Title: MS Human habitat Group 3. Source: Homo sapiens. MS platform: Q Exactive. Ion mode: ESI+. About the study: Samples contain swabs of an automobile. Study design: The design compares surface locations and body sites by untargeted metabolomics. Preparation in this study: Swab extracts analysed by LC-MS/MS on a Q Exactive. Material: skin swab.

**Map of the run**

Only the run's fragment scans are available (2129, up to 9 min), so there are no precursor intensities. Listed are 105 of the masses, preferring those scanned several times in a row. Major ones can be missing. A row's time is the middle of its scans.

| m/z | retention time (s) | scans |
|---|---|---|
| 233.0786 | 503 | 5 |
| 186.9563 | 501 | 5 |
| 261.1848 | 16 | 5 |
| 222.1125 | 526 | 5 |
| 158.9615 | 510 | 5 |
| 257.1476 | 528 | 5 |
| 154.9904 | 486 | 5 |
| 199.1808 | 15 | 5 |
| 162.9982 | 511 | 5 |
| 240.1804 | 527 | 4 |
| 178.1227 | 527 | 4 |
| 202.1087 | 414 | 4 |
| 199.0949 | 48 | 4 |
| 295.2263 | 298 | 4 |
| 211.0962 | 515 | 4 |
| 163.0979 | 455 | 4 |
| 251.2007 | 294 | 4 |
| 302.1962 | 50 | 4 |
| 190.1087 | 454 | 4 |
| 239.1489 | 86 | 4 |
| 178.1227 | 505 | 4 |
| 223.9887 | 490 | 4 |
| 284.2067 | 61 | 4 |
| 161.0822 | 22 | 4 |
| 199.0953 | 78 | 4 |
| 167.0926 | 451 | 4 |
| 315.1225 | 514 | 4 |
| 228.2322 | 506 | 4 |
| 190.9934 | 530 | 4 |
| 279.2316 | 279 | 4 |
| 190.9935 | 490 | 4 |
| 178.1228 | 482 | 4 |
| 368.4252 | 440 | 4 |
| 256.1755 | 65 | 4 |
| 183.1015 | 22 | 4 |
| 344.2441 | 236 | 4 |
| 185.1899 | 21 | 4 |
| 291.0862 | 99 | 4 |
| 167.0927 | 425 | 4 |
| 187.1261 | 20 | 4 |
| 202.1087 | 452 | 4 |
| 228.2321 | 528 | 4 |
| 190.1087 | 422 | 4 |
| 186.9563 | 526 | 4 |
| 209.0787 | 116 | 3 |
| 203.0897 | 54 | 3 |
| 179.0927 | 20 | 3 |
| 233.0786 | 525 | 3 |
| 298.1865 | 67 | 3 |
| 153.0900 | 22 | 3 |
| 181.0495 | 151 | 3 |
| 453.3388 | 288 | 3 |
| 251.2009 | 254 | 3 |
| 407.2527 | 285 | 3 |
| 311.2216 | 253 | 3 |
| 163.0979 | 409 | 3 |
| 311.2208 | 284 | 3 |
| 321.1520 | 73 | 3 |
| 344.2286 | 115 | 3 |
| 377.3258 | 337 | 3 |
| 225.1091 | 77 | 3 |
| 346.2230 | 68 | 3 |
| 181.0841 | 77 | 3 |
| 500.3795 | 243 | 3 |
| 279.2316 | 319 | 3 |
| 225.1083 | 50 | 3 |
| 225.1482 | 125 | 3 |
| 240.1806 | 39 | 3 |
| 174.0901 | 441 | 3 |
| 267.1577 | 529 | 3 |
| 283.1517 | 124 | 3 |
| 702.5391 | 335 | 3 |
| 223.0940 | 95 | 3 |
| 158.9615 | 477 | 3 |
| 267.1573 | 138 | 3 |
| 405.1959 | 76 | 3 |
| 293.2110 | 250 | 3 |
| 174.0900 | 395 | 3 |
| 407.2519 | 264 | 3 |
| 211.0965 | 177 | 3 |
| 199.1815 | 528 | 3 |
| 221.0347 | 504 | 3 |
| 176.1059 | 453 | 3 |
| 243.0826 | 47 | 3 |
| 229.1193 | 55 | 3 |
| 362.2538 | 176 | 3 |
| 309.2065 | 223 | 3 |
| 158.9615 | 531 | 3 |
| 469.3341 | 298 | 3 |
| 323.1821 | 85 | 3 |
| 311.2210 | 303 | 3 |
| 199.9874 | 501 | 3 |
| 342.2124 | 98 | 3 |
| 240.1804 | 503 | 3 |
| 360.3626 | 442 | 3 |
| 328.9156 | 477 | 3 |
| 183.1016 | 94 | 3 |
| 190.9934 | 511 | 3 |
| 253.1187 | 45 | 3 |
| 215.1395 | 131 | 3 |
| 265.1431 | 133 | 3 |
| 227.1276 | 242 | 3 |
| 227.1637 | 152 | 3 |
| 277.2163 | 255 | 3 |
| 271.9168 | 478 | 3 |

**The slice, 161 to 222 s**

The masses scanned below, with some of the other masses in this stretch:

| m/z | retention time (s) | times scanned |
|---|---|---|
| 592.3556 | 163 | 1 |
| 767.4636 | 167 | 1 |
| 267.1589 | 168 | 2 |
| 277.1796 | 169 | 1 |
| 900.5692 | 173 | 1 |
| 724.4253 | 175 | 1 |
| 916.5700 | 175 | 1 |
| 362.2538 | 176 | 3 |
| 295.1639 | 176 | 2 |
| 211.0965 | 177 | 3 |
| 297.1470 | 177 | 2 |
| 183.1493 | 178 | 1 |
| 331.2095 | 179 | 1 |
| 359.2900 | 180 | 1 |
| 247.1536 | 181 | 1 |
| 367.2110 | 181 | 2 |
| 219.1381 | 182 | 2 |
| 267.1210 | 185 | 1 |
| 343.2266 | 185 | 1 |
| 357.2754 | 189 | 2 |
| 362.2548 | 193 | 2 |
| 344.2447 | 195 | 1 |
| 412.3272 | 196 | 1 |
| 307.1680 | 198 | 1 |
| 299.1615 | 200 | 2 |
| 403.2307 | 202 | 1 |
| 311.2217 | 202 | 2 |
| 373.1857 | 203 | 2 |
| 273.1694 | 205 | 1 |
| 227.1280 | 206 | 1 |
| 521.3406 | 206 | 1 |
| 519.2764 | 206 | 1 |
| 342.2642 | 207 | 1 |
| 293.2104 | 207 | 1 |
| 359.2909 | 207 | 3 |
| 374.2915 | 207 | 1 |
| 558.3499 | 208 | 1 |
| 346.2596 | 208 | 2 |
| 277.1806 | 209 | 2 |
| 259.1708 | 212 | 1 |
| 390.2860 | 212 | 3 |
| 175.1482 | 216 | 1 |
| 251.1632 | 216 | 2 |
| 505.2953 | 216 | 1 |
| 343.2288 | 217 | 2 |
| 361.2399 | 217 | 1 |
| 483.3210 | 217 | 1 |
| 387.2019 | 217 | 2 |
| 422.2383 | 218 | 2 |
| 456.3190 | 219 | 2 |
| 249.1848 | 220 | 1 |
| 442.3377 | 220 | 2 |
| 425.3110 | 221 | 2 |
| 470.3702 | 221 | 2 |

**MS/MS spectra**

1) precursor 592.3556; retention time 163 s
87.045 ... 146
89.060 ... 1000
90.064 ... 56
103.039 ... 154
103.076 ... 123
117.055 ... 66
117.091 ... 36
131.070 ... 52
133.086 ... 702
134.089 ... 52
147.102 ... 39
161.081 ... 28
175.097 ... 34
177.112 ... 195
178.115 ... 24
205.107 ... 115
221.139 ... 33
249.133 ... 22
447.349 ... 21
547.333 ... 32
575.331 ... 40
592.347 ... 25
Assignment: C25H54NO14+; most likely C25H50O14 as [M+NH4]+. No structure assigned. Estimated probability 0.83. Class: Carboxylic acids and derivatives.
Peak formulas, by exact mass:
m/z 205.107 C9H17O5+
m/z 177.112 C8H17O4+
m/z 131.070 C6H11O3+
m/z 117.055 C5H9O3+
m/z 103.076 C5H11O2+
m/z 103.039 C4H7O3+
m/z 89.060 C4H9O2+
m/z 87.045 C4H7O2+
Possible structures for C25H50O14 [M+NH4]+ (probability):
13% O=C(O)CCOCCOCCOCCOCCOCCOCCOCCOCCOCCOCCOCCO
12% O=COCCOCCOCCOCCOCCOCCOCCOCCOCCOCCOCCOCCO (in silico)
9% COC(=O)COCCOCCOCCOCCOCCOCCOCCOCCOCCOCCOCCO
66% not listed

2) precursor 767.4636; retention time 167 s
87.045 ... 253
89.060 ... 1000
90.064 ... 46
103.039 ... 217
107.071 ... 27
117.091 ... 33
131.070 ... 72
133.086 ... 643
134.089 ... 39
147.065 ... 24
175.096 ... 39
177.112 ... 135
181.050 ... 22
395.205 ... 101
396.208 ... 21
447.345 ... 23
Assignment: [M+H]+ of C34H70O18, probably HO-PEG17-OH, OCCOCCOCCOCCOCCOCCOCCOCCOCCOCCOCCOCCOCCOCCOCCOCCOCCO. Estimated probability 0.79. Class: Organooxygen compounds.
Peak formulas, by exact mass:
m/z 177.112 C8H17O4+ from *CCOCCOCCOCCO
m/z 131.070 C6H11O3+
m/z 103.039 C4H7O3+
m/z 89.060 C4H9O2+ from *CCOCCO
m/z 87.045 C4H7O2+
Possible structures for C34H70O18 [M+H]+ (probability):
79% HO-PEG17-OH, OCCOCCOCCOCCOCCOCCOCCOCCOCCOCCOCCOCCOCCOCCOCCOCCOCCO
21% not listed

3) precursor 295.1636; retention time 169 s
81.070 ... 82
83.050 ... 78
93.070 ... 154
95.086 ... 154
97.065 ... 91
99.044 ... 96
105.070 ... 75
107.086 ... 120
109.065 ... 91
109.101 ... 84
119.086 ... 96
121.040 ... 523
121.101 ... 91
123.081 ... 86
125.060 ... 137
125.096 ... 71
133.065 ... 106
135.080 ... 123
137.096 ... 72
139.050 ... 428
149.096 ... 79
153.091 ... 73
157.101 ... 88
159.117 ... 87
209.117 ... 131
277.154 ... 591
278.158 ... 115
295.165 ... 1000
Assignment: C15H23N2O4+; most likely C15H22N2O4 as [M+H]+. No structure assigned. Estimated probability 0.72.
Peak formulas, by exact mass:
m/z 295.165 C15H23N2O4+ precursor
m/z 277.154 C15H21N2O3+ (H2O lost)
m/z 209.117 C12H17O3+ (C3H6N2O lost)
m/z 159.117 C12H15+ (C3H8N2O4 lost)
m/z 157.101 C12H13+ (C3H10N2O4 lost)
m/z 153.091 C9H13O2+ (C6H10N2O2 lost)
m/z 149.096 C10H13O+ (C5H10N2O3 lost)
m/z 139.050 C6H7N2O2+ (C9H16O2 lost)
m/z 137.096 C9H13O+ (C6H10N2O3 lost)
m/z 135.080 C9H11O+ (C6H12N2O3 lost)
m/z 133.065 C9H9O+ (C6H14N2O3 lost)
m/z 125.096 C8H13O+ (C7H10N2O3 lost)
m/z 125.060 C7H9O2+ (C8H14N2O2 lost)
m/z 121.101 C9H13+ (C6H10N2O4 lost)
m/z 121.040 C6H5N2O+ (C9H18O3 lost)
m/z 119.086 C9H11+ (C6H12N2O4 lost)
m/z 109.101 C8H13+ (C7H10N2O4 lost)
m/z 109.065 C7H9O+ (C8H14N2O3 lost)
m/z 107.086 C8H11+ (C7H12N2O4 lost)
m/z 105.070 C8H9+ (C7H14N2O4 lost)
m/z 99.044 C5H7O2+ (C10H16N2O2 lost)
m/z 97.065 C6H9O+ (C9H14N2O3 lost)
m/z 95.086 C7H11+
m/z 93.070 C7H9+
m/z 83.050 C5H7O+
m/z 81.070 C6H9+

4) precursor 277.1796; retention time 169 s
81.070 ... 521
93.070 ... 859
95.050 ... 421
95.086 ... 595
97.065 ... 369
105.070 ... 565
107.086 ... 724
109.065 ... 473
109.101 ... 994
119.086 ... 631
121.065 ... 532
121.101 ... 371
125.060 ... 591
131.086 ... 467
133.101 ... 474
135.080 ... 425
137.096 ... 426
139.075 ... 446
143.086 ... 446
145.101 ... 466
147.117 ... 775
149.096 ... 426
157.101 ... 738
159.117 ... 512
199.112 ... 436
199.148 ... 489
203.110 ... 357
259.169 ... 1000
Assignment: Precursor loses H2O to 259.169. Low-mass fragments fit 159.117 C12H15+, 157.101 C12H13+, 147.117 C11H15+, 145.101 C11H13+, 143.086 C11H11+, 131.086 C10H11+, 121.101 C9H13+, 119.086 C9H11+, 109.101 C8H13+, 109.065 C7H9O+, 107.086 C8H11+, 105.070 C8H9+, 97.065 C6H9O+, 95.086 C7H11+, 95.050 C6H7O+, 93.070 C7H9+, 81.070 C6H9+.

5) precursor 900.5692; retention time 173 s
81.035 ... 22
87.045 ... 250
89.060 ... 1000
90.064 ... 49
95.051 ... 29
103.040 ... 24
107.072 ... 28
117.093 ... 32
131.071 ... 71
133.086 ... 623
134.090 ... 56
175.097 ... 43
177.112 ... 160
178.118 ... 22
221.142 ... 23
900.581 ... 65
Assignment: Best ion formula, uncertain: C40H86NO20+. Estimated probability 0.51.
Peak formulas, by exact mass:
m/z 900.581 C40H86NO20+ precursor
m/z 177.112 C8H17O4+
m/z 175.097 C8H15O4+
m/z 131.071 C6H11O3+
m/z 89.060 C4H9O2+
m/z 87.045 C4H7O2+

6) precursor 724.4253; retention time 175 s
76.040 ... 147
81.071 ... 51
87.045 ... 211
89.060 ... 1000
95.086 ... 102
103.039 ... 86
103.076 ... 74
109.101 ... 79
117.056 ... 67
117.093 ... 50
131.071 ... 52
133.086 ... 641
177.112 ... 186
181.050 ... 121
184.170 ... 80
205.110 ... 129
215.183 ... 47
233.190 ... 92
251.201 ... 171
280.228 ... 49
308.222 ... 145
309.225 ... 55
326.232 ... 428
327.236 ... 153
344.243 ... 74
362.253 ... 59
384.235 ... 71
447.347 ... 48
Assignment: Ranked ion formulas (unconfirmed): C38H62NO12+ 0.51. If C38H62NO12+: assigned ions: 447.347 C28H47O4+, 384.235 C27H30NO+, 362.253 C18H36NO6+, 344.243 C18H34NO5+, 326.232 C18H32NO4+, 308.222 C18H30NO3+, 280.228 C17H30NO2+, 251.201 C16H27O2+, 233.190 C16H25O+, 184.170 C11H22NO+, 181.050 C9H9O4+, 177.112 C8H17O4+, 131.071 C6H11O3+, 109.101 C8H13+, 103.076 C5H11O2+, 103.039 C4H7O3+, 95.086 C7H11+, 89.060 C4H9O2+, 87.045 C4H7O2+.

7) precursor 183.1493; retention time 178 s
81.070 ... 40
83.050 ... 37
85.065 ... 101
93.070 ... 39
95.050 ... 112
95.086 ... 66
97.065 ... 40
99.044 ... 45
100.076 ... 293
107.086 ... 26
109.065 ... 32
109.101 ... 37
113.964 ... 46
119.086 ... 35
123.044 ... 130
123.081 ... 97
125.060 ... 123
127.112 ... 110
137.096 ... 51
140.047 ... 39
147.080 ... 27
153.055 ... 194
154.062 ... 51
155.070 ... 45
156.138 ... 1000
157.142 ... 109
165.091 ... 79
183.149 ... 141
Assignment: C10H19N2O+; most likely C10H18N2O as [M+H]+. No structure assigned. Estimated probability 0.81.
Peak formulas, by exact mass:
m/z 183.149 C10H19N2O+ precursor
m/z 156.138 C9H18NO+ (HCN lost)
m/z 137.096 C9H13O+ (CH6N2 lost)
m/z 127.112 C8H15O+ (C2H4N2 lost)
m/z 100.076 C5H10NO+ (C5H9N lost)
m/z 95.086 C7H11+ (C3H8N2O lost)
m/z 95.050 C6H7O+ (C4H12N2 lost)
m/z 85.065 C5H9O+ (C5H10N2 lost)
m/z 81.070 C6H9+ (C4H10N2O lost)

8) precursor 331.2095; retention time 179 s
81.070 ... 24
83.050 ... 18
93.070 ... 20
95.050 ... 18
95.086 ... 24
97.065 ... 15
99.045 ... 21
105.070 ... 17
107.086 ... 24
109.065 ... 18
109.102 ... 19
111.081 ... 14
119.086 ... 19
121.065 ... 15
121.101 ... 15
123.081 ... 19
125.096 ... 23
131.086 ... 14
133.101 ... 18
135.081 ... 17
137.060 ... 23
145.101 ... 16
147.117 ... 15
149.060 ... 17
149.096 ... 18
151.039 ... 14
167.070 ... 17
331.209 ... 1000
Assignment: Best ion formula, uncertain: C13H27N6O4+. The call may need more than this one scan. Estimated probability 0.55.
Peak formulas, by exact mass:
m/z 331.209 C13H27N6O4+ precursor
m/z 167.070 C9H11O3+ (C4H16N6O lost)
m/z 151.039 C8H7O3+
m/z 149.060 C9H9O2+
m/z 137.060 C8H9O2+ (C5H18N6O2 lost)
m/z 135.081 C9H11O+ (C4H16N6O3 lost)
m/z 125.096 C8H13O+
m/z 121.101 C9H13+
m/z 121.065 C8H9O+
m/z 119.086 C9H11+
m/z 111.081 C7H11O+
m/z 109.102 C8H13+
m/z 109.065 C7H9O+
m/z 107.086 C8H11+
m/z 105.070 C8H9+
m/z 99.045 C5H7O2+
m/z 97.065 C6H9O+
m/z 95.086 C7H11+
m/z 95.050 C6H7O+
m/z 93.070 C7H9+
m/z 83.050 C5H7O+
m/z 81.070 C6H9+

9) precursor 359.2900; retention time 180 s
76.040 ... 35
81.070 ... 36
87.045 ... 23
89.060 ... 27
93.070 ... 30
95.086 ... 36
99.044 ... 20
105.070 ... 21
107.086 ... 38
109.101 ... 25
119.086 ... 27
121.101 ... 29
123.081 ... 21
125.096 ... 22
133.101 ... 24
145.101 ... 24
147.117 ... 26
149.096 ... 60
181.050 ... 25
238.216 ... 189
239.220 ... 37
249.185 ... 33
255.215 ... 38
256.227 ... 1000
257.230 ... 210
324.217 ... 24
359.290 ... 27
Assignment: Ranked ion formulas (unconfirmed): C19H39N2O4+ 0.40. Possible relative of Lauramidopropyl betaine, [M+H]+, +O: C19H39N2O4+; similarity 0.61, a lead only.

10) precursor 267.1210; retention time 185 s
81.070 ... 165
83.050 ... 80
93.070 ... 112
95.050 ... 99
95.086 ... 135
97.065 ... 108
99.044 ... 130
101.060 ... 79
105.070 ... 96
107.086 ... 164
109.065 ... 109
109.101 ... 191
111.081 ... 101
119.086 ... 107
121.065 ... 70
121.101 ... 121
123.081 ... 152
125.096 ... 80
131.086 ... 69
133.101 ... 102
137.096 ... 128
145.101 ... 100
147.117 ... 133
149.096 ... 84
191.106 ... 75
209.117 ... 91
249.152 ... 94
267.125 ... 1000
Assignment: Best ion formula, uncertain: C14H19O5+. This ion alone may not settle the call. Estimated probability 0.89.
Peak formulas, by exact mass:
m/z 267.125 C14H19O5+ precursor
m/z 209.117 C12H17O3+ (C2H2O2 lost)
m/z 191.106 C12H15O2+ (C2H4O3 lost)
m/z 149.096 C10H13O+ (C4H6O4 lost)
m/z 147.117 C11H15+ (C3H4O5 lost)
m/z 145.101 C11H13+ (C3H6O5 lost)
m/z 137.096 C9H13O+ (C5H6O4 lost)
m/z 131.086 C10H11+ (C4H8O5 lost)
m/z 125.096 C8H13O+ (C6H6O4 lost)
m/z 121.101 C9H13+ (C5H6O5 lost)
m/z 121.065 C8H9O+ (C6H10O4 lost)
m/z 119.086 C9H11+ (C5H8O5 lost)
m/z 111.081 C7H11O+ (C7H8O4 lost)
m/z 109.101 C8H13+ (C6H6O5 lost)
m/z 109.065 C7H9O+ (C7H10O4 lost)
m/z 107.086 C8H11+ (C6H8O5 lost)
m/z 105.070 C8H9+ (C6H10O5 lost)
m/z 101.060 C5H9O2+ (C9H10O3 lost)
m/z 99.044 C5H7O2+ (C9H12O3 lost)
m/z 97.065 C6H9O+ (C8H10O4 lost)
m/z 95.086 C7H11+ (C7H8O5 lost)
m/z 95.050 C6H7O+ (C8H12O4 lost)
m/z 93.070 C7H9+ (C7H10O5 lost)
m/z 83.050 C5H7O+ (C9H12O4 lost)
m/z 81.070 C6H9+ (C8H10O5 lost)

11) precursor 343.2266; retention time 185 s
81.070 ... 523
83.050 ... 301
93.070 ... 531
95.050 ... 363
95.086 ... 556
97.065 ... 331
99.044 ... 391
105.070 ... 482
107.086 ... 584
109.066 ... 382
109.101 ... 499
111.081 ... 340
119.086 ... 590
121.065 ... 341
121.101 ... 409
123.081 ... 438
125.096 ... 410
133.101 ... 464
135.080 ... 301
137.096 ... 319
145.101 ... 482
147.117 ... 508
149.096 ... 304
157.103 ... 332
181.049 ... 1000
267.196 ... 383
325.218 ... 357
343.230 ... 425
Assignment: The ion is C22H31O3+. Estimated probability 0.98.
Peak formulas, by exact mass:
m/z 343.230 C22H31O3+ precursor
m/z 325.218 C22H29O2+ (H2O lost)
m/z 267.196 C16H27O3+ (C6H4 lost)
m/z 149.096 C10H13O+ (C12H18O2 lost)
m/z 147.117 C11H15+ (C11H16O3 lost)
m/z 145.101 C11H13+ (C11H18O3 lost)
m/z 137.096 C9H13O+
m/z 135.080 C9H11O+
m/z 125.096 C8H13O+
m/z 121.101 C9H13+
m/z 121.065 C8H9O+
m/z 119.086 C9H11+
m/z 111.081 C7H11O+
m/z 109.101 C8H13+
m/z 107.086 C8H11+
m/z 105.070 C8H9+
m/z 99.044 C5H7O2+
m/z 97.065 C6H9O+
m/z 95.086 C7H11+
m/z 95.050 C6H7O+
m/z 93.070 C7H9+
m/z 83.050 C5H7O+
m/z 81.070 C6H9+

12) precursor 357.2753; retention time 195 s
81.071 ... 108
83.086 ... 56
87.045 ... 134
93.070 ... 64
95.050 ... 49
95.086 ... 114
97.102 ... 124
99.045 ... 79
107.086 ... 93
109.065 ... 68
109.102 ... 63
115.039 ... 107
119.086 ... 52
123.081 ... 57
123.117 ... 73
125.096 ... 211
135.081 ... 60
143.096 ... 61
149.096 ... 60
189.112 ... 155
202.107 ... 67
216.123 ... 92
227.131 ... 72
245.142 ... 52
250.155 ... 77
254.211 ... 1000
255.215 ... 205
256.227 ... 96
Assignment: Low-mass fragments fit 123.117 C9H15+, 119.086 C9H11+, 115.039 C5H7O3+, 109.102 C8H13+, 109.065 C7H9O+, 107.086 C8H11+, 99.045 C5H7O2+, 97.102 C7H13+, 95.086 C7H11+, 93.070 C7H9+, 87.045 C4H7O2+, 83.086 C6H11+, 81.071 C6H9+. Ranked ion formulas (unconfirmed): C19H37N2O4+ 0.32.

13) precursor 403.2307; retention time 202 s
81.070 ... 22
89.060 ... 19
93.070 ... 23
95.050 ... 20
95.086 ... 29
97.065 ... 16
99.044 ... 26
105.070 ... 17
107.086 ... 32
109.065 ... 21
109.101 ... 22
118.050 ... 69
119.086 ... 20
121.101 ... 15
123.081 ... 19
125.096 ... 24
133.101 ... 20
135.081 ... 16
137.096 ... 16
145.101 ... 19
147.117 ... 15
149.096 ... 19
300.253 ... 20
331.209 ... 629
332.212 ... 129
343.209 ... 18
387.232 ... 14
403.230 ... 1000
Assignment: C18H36NaO8+; most likely C18H36O8 as [M+Na]+. No structure assigned. Estimated probability 0.88.
Peak formulas, by exact mass:
m/z 403.230 C18H36NaO8+ precursor
m/z 331.209 C15H32NaO6+ (C3H4O2 lost)
m/z 107.086 C8H11+
m/z 99.044 C5H7O2+
m/z 95.086 C7H11+

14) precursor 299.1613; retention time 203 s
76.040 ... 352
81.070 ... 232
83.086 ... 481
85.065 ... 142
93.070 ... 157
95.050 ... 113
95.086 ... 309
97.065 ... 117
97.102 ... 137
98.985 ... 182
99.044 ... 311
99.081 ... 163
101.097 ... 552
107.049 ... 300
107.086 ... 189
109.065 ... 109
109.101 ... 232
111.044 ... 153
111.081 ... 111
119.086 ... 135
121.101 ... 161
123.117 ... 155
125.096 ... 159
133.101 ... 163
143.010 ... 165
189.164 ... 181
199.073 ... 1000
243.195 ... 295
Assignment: Best ion formula, uncertain: C17H24NaO3+. This ion alone may not settle the call. Estimated probability 0.88.
Peak formulas, by exact mass:
m/z 199.073 C11H12NaO2+ (C6H12O lost)
m/z 189.164 C14H21+ (C3H3NaO3 lost)
m/z 143.010 C7H4NaO2+ (C10H20O lost)
m/z 125.096 C8H13O+ (C9H11NaO2 lost)
m/z 123.117 C9H15+ (C8H9NaO3 lost)
m/z 121.101 C9H13+ (C8H11NaO3 lost)
m/z 119.086 C9H11+ (C8H13NaO3 lost)
m/z 111.081 C7H11O+ (C10H13NaO2 lost)
m/z 111.044 C6H7O2+ (C11H17NaO lost)
m/z 109.101 C8H13+ (C9H11NaO3 lost)
m/z 109.065 C7H9O+ (C10H15NaO2 lost)
m/z 107.086 C8H11+ (C9H13NaO3 lost)
m/z 107.049 C7H7O+ (C10H17NaO2 lost)
m/z 101.097 C6H13O+ (C11H11NaO2 lost)
m/z 99.081 C6H11O+
m/z 99.044 C5H7O2+
m/z 97.102 C7H13+
m/z 97.065 C6H9O+
m/z 95.086 C7H11+
m/z 95.050 C6H7O+
m/z 93.070 C7H9+
m/z 85.065 C5H9O+
m/z 83.086 C6H11+
m/z 81.070 C6H9+

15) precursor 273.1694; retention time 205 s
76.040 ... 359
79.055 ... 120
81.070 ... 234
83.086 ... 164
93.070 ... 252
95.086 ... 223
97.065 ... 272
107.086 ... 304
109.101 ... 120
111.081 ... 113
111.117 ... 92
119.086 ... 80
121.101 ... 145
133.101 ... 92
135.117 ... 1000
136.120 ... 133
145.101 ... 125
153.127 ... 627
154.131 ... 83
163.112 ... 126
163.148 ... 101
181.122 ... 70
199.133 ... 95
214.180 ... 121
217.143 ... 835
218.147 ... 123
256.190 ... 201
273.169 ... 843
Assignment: C14H25O5+; most likely C14H24O5 as [M+H]+. No structure assigned. This scan alone may not settle the call. Estimated probability 0.79.
Peak formulas, by exact mass:
m/z 273.169 C14H25O5+ precursor
m/z 217.143 C11H21O4+ (C3H4O lost)
m/z 199.133 C11H19O3+ (C3H6O2 lost)
m/z 181.122 C11H17O2+ (C3H8O3 lost)
m/z 163.148 C12H19+ (C2H6O5 lost)
m/z 163.112 C11H15O+
m/z 153.127 C10H17O+ (C4H8O4 lost)
m/z 145.101 C11H13+
m/z 135.117 C10H15+ (C4H10O5 lost)
m/z 121.101 C9H13+ (C5H12O5 lost)
m/z 119.086 C9H11+
m/z 111.117 C8H15+ (C6H10O5 lost)
m/z 111.081 C7H11O+ (C7H14O4 lost)
m/z 109.101 C8H13+ (C6H12O5 lost)
m/z 107.086 C8H11+ (C6H14O5 lost)
m/z 97.065 C6H9O+ (C8H16O4 lost)
m/z 95.086 C7H11+ (C7H14O5 lost)
m/z 93.070 C7H9+ (C7H16O5 lost)
m/z 83.086 C6H11+ (C8H14O5 lost)
m/z 81.070 C6H9+ (C8H16O5 lost)
m/z 79.055 C6H7+ (C8H18O5 lost)

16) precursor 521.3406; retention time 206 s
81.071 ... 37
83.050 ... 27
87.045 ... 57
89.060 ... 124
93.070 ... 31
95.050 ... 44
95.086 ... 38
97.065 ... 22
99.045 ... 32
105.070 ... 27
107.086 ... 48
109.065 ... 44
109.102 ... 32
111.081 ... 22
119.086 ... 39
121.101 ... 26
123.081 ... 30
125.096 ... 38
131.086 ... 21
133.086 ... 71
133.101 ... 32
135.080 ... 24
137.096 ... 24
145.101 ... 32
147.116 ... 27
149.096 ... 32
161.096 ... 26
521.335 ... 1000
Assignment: Low-mass fragments fit 147.116 C11H15+, 145.101 C11H13+, 131.086 C10H11+, 121.101 C9H13+, 119.086 C9H11+, 109.102 C8H13+, 109.065 C7H9O+, 107.086 C8H11+, 105.070 C8H9+, 99.045 C5H7O2+, 97.065 C6H9O+, 95.086 C7H11+, 95.050 C6H7O+, 93.070 C7H9+, 89.060 C4H9O2+, 87.045 C4H7O2+, 83.050 C5H7O+, 81.071 C6H9+. Possible markers: 89.060 (polyethylene glycol unit).

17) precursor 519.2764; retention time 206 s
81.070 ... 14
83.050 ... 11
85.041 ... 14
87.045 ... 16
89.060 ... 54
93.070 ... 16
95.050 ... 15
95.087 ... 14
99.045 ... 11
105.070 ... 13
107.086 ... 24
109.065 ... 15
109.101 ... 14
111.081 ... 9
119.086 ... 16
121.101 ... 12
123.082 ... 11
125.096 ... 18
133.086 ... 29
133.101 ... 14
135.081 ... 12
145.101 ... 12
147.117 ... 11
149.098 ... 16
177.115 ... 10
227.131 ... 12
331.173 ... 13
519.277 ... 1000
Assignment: C23H44NaO11+; most likely C23H44O11 as [M+Na]+. No structure assigned. This ion alone may not settle the call. Estimated probability 0.85.
Peak formulas, by exact mass:
m/z 519.277 C23H44NaO11+ precursor
m/z 331.173 C14H28NaO7+ (C9H16O4 lost)
m/z 147.117 C11H15+
m/z 145.101 C11H13+
m/z 135.081 C9H11O+
m/z 125.096 C8H13O+
m/z 121.101 C9H13+
m/z 119.086 C9H11+
m/z 111.081 C7H11O+
m/z 109.101 C8H13+
m/z 109.065 C7H9O+
m/z 107.086 C8H11+
m/z 105.070 C8H9+
m/z 99.045 C5H7O2+
m/z 95.050 C6H7O+
m/z 93.070 C7H9+
m/z 89.060 C4H9O2+
m/z 87.045 C4H7O2+
m/z 83.050 C5H7O+
m/z 81.070 C6H9+

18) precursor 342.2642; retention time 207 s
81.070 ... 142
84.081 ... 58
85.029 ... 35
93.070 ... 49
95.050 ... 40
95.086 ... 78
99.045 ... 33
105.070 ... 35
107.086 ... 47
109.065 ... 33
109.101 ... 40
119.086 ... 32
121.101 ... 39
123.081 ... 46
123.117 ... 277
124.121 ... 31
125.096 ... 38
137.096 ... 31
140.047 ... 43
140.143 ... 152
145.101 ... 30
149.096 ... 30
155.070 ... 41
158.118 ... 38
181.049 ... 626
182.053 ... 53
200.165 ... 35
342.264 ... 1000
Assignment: Low-mass fragments fit 140.143 C9H18N+, 123.117 C9H15+, 121.101 C9H13+, 119.086 C9H11+, 109.101 C8H13+, 109.065 C7H9O+, 107.086 C8H11+, 105.070 C8H9+, 99.045 C5H7O2+, 95.086 C7H11+, 95.050 C6H7O+, 93.070 C7H9+, 85.029 C4H5O2+, 84.081 C5H10N+, 81.070 C6H9+.

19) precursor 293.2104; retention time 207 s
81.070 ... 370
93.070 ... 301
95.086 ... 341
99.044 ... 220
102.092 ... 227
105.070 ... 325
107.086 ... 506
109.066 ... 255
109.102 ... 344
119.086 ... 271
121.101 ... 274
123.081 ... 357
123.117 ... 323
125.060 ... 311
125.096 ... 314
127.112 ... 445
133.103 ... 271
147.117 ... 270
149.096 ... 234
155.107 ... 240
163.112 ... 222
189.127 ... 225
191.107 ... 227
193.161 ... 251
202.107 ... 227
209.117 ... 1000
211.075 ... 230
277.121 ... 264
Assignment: The ion is C18H29O3+. Estimated probability 0.99.
Peak formulas, by exact mass:
m/z 209.117 C12H17O3+ (C6H12 lost)
m/z 191.107 C12H15O2+ (C6H14O lost)
m/z 189.127 C13H17O+ (C5H12O2 lost)
m/z 163.112 C11H15O+ (C7H14O2 lost)
m/z 155.107 C9H15O2+ (C9H14O lost)
m/z 149.096 C10H13O+ (C8H16O2 lost)
m/z 147.117 C11H15+ (C7H14O3 lost)
m/z 127.112 C8H15O+ (C10H14O2 lost)
m/z 125.096 C8H13O+ (C10H16O2 lost)
m/z 125.060 C7H9O2+ (C11H20O lost)
m/z 123.117 C9H15+ (C9H14O3 lost)
m/z 121.101 C9H13+ (C9H16O3 lost)
m/z 119.086 C9H11+ (C9H18O3 lost)
m/z 109.102 C8H13+ (C10H16O3 lost)
m/z 107.086 C8H11+ (C10H18O3 lost)
m/z 105.070 C8H9+ (C10H20O3 lost)
m/z 99.044 C5H7O2+ (C13H22O lost)
m/z 95.086 C7H11+ (C11H18O3 lost)
m/z 93.070 C7H9+
m/z 81.070 C6H9+

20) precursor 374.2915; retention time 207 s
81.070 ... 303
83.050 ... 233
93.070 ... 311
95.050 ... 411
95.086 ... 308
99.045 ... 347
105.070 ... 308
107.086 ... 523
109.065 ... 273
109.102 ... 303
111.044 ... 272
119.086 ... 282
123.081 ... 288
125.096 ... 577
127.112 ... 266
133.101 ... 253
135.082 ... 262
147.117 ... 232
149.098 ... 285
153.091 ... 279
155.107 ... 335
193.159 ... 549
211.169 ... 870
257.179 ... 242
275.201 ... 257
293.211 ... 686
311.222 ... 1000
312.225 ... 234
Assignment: Best ion formula, uncertain: C20H40NO5+. This scan alone may not settle the call. Estimated probability 0.70.
Peak formulas, by exact mass:
m/z 311.222 C18H31O4+
m/z 293.211 C18H29O3+
m/z 275.201 C18H27O2+
m/z 211.169 C13H23O2+ (C7H17NO3 lost)
m/z 193.159 C13H21O+
m/z 155.107 C9H15O2+
m/z 153.091 C9H13O2+
m/z 147.117 C11H15+
m/z 127.112 C8H15O+
m/z 125.096 C8H13O+
m/z 119.086 C9H11+
m/z 111.044 C6H7O2+
m/z 109.102 C8H13+
m/z 109.065 C7H9O+
m/z 107.086 C8H11+
m/z 105.070 C8H9+
m/z 99.045 C5H7O2+
m/z 95.086 C7H11+
m/z 95.050 C6H7O+
m/z 93.070 C7H9+
m/z 83.050 C5H7O+
m/z 81.070 C6H9+

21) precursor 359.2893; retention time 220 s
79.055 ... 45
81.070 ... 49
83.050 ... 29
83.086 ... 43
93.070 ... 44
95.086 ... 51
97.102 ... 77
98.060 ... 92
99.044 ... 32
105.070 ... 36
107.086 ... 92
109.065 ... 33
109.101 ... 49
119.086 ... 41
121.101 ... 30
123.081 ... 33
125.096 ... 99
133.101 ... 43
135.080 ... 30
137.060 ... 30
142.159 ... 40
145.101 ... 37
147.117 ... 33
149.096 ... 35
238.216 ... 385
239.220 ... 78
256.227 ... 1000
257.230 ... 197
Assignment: Low-mass fragments fit 107.086 C8H11+, 98.060 C5H8NO+, 97.102 C7H13+, 95.086 C7H11+. Ranked ion formulas (unconfirmed): C19H39N2O4+ 0.30.

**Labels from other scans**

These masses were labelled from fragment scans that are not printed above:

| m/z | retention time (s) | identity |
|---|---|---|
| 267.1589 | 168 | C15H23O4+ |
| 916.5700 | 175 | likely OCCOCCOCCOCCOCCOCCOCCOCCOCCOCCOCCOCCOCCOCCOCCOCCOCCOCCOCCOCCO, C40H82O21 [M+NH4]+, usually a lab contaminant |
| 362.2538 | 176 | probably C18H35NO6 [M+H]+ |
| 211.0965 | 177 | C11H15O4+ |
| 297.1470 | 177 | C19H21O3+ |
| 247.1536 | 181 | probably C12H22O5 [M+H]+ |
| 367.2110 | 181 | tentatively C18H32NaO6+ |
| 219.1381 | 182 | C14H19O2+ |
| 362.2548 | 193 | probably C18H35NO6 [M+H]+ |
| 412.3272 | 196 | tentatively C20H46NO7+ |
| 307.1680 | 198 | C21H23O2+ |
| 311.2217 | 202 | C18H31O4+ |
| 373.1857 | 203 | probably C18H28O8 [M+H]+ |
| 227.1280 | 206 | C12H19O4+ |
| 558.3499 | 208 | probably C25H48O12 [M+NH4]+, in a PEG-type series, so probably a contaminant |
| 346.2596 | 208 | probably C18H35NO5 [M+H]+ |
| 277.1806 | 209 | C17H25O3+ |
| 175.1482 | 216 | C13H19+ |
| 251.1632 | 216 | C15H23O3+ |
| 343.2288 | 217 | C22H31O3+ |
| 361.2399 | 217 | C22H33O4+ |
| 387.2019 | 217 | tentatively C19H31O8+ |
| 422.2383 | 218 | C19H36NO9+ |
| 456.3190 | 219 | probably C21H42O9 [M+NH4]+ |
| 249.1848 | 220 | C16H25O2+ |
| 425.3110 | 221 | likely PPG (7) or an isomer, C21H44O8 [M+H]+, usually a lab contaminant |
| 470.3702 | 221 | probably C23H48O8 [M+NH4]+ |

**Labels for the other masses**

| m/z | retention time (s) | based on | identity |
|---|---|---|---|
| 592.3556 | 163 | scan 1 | probably C25H50O14 [M+NH4]+ |
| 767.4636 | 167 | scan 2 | likely HO-PEG17-OH, C34H70O18 [M+H]+, usually a lab contaminant |
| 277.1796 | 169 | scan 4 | unknown |
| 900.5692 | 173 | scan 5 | tentatively C40H86NO20+ |
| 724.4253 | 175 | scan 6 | unknown |
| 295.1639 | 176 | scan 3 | probably C15H22N2O4 [M+H]+ |
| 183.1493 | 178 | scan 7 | probably C10H18N2O [M+H]+ |
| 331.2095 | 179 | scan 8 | tentatively C13H27N6O4+ |
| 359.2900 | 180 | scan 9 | unknown |
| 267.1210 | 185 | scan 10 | tentatively C14H19O5+ |
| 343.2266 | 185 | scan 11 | C22H31O3+ |
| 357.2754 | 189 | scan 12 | unknown |
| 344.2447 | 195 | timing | probably [M+H-H2O]+ of the molecule that gives 362.2548 (C18H35NO6) |
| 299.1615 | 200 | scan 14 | tentatively C17H24NaO3+ |
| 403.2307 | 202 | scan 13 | probably C18H36O8 [M+Na]+ |
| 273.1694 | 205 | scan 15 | probably C14H24O5 [M+H]+ |
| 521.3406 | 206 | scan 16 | unknown |
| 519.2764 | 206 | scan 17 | probably C23H44O11 [M+Na]+ |
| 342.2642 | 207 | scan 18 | unknown |
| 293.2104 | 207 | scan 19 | C18H29O3+ |
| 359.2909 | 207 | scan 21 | unknown |
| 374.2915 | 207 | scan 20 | tentatively C20H40NO5+ |
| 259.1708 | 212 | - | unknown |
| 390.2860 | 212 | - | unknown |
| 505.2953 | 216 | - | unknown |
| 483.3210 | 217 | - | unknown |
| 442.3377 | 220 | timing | probably [M+NH4]+ of the molecule that gives 425.3110 (likely PPG (7) or an isomer), usually a lab contaminant |

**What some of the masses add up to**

- At 193 s, 2 masses probably come from one molecule, C18H35NO6: 362.2548 [M+H]+ and 344.2447 [M+H-H2O]+.
- At 221 s, 2 masses probably come from one molecule, likely PPG (7) or an isomer (C21H44O8), usually a lab contaminant: 425.3110 [M+H]+ and 442.3377 [M+NH4]+.